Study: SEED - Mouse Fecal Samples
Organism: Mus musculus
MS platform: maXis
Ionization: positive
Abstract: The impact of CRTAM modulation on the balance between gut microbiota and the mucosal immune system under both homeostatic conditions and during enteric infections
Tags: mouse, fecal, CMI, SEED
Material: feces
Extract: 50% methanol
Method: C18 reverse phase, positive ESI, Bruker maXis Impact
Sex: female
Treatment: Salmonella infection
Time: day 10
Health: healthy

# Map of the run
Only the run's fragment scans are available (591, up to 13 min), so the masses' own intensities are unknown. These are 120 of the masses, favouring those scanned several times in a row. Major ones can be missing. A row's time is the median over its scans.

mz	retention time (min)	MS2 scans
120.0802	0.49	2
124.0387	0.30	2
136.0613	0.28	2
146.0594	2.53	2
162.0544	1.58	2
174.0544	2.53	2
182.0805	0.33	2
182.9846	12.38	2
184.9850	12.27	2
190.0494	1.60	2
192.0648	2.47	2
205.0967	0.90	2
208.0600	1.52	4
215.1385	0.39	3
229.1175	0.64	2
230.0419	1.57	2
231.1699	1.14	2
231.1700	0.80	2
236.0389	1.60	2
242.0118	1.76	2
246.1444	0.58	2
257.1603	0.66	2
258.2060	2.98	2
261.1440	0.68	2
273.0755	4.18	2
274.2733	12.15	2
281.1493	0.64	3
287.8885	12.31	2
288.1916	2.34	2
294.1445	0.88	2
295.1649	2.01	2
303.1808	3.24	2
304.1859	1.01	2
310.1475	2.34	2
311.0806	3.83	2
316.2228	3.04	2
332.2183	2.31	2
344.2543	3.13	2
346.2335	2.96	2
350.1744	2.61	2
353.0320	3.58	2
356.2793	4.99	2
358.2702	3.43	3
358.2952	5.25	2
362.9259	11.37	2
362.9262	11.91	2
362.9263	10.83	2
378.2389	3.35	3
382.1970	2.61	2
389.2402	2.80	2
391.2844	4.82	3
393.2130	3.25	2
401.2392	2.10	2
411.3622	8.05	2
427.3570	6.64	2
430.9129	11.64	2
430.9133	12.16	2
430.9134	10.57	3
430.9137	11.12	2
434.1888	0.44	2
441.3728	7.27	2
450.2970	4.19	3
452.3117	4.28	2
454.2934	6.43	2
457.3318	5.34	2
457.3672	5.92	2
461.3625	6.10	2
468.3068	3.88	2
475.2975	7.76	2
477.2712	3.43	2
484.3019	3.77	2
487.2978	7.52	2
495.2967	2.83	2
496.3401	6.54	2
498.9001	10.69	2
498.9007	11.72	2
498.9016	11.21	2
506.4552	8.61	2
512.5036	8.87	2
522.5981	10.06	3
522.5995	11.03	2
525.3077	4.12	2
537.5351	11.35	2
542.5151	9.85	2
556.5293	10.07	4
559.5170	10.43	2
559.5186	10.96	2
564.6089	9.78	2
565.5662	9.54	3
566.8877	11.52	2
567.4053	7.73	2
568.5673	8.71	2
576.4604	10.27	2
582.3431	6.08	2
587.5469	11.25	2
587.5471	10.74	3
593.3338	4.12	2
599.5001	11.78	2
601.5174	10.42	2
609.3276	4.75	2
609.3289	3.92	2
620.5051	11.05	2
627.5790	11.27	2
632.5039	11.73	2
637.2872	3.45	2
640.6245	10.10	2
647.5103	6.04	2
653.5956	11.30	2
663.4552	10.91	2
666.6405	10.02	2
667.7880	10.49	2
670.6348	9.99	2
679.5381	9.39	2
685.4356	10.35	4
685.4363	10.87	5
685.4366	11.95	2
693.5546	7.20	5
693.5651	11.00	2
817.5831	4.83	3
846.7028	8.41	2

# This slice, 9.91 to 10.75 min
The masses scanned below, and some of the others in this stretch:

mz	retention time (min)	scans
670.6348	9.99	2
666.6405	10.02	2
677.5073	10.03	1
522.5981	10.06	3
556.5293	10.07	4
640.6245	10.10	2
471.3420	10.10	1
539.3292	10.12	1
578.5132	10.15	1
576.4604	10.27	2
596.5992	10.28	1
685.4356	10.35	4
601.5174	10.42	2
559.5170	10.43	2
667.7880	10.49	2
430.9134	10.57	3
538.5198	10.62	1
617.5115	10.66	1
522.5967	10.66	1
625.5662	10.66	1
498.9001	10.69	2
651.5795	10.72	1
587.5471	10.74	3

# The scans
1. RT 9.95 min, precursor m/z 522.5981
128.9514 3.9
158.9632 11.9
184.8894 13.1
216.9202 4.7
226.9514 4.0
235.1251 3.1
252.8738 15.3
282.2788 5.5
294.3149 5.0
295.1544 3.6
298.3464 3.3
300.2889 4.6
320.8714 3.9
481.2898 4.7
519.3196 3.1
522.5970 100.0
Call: Reads as inorganic or metal-containing ion.

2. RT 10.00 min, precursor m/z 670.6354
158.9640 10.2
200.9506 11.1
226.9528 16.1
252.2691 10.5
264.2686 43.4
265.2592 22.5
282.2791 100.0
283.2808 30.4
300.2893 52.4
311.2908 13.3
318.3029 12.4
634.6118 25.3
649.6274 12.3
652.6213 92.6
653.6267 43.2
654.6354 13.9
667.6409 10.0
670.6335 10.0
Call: C41H84NO5+; most likely C41H83NO5 as [M+H]+. No structure assigned.
Peaks: 252.2691 = C17H34N+; 264.2686 = C18H34N+; 282.2791 = C18H36NO+; 300.2893 = C18H38NO2+; 634.6118 = C41H80NO3+ (loss of 2 H2O); 652.6213 = C41H82NO4+ (loss of H2O); 670.6335 = C41H84NO5+ precursor

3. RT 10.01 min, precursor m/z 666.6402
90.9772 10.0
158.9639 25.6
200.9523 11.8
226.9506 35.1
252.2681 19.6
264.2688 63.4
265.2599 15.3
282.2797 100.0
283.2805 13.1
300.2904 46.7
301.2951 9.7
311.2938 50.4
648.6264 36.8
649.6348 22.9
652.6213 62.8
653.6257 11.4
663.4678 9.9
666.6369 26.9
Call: C42H84NO4+; most likely C42H83NO4 as [M+H]+. No structure assigned.
Peaks: 252.2681 = C17H34N+; 264.2688 = C18H34N+; 282.2797 = C18H36NO+; 311.2938 = C20H39O2+; 648.6264 = C42H82NO3+ (loss of H2O); 652.6213 = C41H82NO4+ (loss of CH2); 666.6369 = C42H84NO4+ precursor

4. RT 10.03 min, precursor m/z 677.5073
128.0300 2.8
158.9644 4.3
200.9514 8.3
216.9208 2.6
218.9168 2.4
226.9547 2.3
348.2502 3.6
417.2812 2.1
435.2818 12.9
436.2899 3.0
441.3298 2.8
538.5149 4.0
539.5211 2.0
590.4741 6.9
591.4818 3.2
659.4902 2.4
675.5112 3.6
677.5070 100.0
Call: C37H70N2NaO7+; most likely C37H70N2O7 as [M+Na]+. No structure assigned.
Candidates for C37H70N2O7 [M+Na]+, with the chance of each: CC(C)CCCCCCCCCCCC(=O)OC(CCCCCCCCCCCC(C)C)CC(=O)NCC(=O)NC(CO)C(=O)O 0.45; NAGlySer 15:0/17:0, CCCCCCCCCCCCCCC(=O)OC(CCCCCCCC)CCCCCCCC(=O)NCC(=O)NC(CO)C(=O)O 0.14; CCCC(C)CCCCCCCCCC(CC(=O)NCC(=O)NC(CO)C(=O)O)OC(=O)CCCCCCCCCCCC(C)C 0.04; not listed 0.37
Peaks: 435.2818 = C22H40N2NaO5+; 538.5149 = C34H68NO3+; 677.5070 = C37H70N2NaO7+ precursor

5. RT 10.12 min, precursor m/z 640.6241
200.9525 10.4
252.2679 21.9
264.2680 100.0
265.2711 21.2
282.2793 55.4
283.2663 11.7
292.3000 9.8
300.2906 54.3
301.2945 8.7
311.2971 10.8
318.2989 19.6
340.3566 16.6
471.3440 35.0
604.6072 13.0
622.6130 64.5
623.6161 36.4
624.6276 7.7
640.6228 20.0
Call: C40H82NO4+; most likely C40H81NO4 as [M+H]+. No structure assigned.
Peaks: 252.2679 = C17H34N+; 264.2680 = C18H34N+; 282.2793 = C18H36NO+; 292.3000 = C20H38N+; 318.2989 = C18H40NO3+; 340.3566 = C22H46NO+; 622.6130 = C40H80NO3+ (loss of H2O); 640.6228 = C40H82NO4+ precursor

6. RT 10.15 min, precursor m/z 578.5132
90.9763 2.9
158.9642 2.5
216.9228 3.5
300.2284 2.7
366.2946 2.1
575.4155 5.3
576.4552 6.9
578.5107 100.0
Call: The ion is C34H69NNaO4+. This ion alone may not settle the call.

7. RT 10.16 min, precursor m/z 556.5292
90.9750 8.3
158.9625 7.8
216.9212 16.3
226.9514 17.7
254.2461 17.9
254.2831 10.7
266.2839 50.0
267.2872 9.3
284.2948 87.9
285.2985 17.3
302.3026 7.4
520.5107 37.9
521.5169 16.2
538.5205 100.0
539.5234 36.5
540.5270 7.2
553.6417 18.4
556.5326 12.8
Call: Likely the lipid Cer 34:0;O3 (C34H69NO4, [M+H]+).
Peaks: 254.2461 = C16H32NO+; 254.2831 = C17H36N+; 266.2839 = C18H36N+; 284.2948 = C18H38NO+; 302.3026 = C18H40NO2+; 538.5205 = C34H68NO3+ (loss of H2O); 556.5326 = C34H70NO4+ precursor

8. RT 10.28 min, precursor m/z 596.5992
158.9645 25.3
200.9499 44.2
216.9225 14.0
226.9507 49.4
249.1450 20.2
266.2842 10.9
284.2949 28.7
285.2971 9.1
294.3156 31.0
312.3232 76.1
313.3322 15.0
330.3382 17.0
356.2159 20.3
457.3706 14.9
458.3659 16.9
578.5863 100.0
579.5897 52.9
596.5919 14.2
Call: C38H78NO3+; most likely C38H77NO3 as [M+H]+. No structure assigned. Class: Sphingolipids.
Peaks: 266.2842 = C18H36N+; 284.2949 = C18H38NO+; 294.3156 = C20H40N+; 312.3232 = C20H42NO+; 578.5863 = C38H76NO2+ (loss of H2O); 596.5919 = C38H78NO3+ precursor

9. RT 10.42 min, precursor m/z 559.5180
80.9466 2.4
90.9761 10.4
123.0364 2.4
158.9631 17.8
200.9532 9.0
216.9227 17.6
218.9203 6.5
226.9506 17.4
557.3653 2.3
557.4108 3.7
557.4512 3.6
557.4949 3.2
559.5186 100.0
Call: Reads as inorganic or metal-containing ion.

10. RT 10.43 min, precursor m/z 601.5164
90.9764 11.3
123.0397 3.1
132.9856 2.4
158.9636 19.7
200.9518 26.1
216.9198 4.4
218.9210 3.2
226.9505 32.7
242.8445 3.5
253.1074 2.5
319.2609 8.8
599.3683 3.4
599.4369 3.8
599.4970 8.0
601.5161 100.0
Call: Reads as inorganic or metal-containing ion.

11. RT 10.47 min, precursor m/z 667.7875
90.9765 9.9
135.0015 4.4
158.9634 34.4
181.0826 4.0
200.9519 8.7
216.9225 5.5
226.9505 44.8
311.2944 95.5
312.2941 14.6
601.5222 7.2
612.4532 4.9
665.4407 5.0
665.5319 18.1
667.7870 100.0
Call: Reads as inorganic or metal-containing ion.

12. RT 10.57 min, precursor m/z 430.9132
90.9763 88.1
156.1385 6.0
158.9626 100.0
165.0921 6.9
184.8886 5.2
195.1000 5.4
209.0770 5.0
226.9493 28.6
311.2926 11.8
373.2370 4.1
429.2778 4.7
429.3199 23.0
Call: Reads as salt cluster ion.

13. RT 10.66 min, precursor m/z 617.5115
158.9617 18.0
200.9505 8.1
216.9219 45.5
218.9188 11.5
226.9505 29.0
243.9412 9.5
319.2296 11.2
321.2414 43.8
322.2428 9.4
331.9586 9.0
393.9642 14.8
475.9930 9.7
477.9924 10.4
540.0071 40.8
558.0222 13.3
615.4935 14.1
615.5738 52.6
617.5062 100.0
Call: Reads as inorganic or metal-containing ion.

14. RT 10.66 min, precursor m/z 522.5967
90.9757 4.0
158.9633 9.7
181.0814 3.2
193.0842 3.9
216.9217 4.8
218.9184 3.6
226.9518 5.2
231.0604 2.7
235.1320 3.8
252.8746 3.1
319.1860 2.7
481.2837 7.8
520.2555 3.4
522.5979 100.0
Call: Tentative composition C36H76N+.

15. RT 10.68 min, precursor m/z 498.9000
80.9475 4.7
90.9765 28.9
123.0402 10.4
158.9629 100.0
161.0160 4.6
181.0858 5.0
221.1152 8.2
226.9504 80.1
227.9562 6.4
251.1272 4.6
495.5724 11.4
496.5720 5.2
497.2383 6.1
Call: Reads as salt cluster ion.

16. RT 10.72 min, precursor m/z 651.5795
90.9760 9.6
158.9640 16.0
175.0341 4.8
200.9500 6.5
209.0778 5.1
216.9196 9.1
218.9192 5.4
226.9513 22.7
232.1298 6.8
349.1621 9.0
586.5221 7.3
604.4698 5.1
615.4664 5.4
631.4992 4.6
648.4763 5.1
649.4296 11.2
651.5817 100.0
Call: Reads as inorganic or metal-containing ion. This scan alone may not settle the call.

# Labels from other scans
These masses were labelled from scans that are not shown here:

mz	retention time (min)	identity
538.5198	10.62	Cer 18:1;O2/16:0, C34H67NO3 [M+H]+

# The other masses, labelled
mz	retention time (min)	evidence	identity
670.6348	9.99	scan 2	probably C41H83NO5 [M+H]+
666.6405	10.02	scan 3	probably C42H83NO4 [M+H]+
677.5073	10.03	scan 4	probably C37H70N2O7 [M+Na]+
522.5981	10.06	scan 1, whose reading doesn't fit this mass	unknown
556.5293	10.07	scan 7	likely Cer 34:0;O3, C34H69NO4 [M+H]+
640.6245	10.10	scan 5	probably C40H81NO4 [M+H]+
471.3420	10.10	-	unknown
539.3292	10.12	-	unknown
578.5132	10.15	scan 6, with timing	probably [M+Na]+ of the molecule that gives 556.5293 (likely Cer 34:0;O3)
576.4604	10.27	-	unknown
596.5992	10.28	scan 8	probably C38H77NO3 [M+H]+
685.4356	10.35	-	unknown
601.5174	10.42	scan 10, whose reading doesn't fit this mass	unknown
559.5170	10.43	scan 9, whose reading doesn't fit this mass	unknown
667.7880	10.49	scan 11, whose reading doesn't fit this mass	unknown
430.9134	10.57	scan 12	probably a salt cluster ion
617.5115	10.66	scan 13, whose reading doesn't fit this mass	unknown
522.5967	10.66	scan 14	tentatively C36H76N+
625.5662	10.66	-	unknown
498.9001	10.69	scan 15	probably a salt cluster ion
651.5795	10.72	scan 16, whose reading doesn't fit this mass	unknown
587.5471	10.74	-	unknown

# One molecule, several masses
- At 10.07 min, 2 masses probably come from one molecule, likely Cer 34:0;O3 (C34H69NO4): 556.5293 [M+H]+ and 578.5132 [M+Na]+.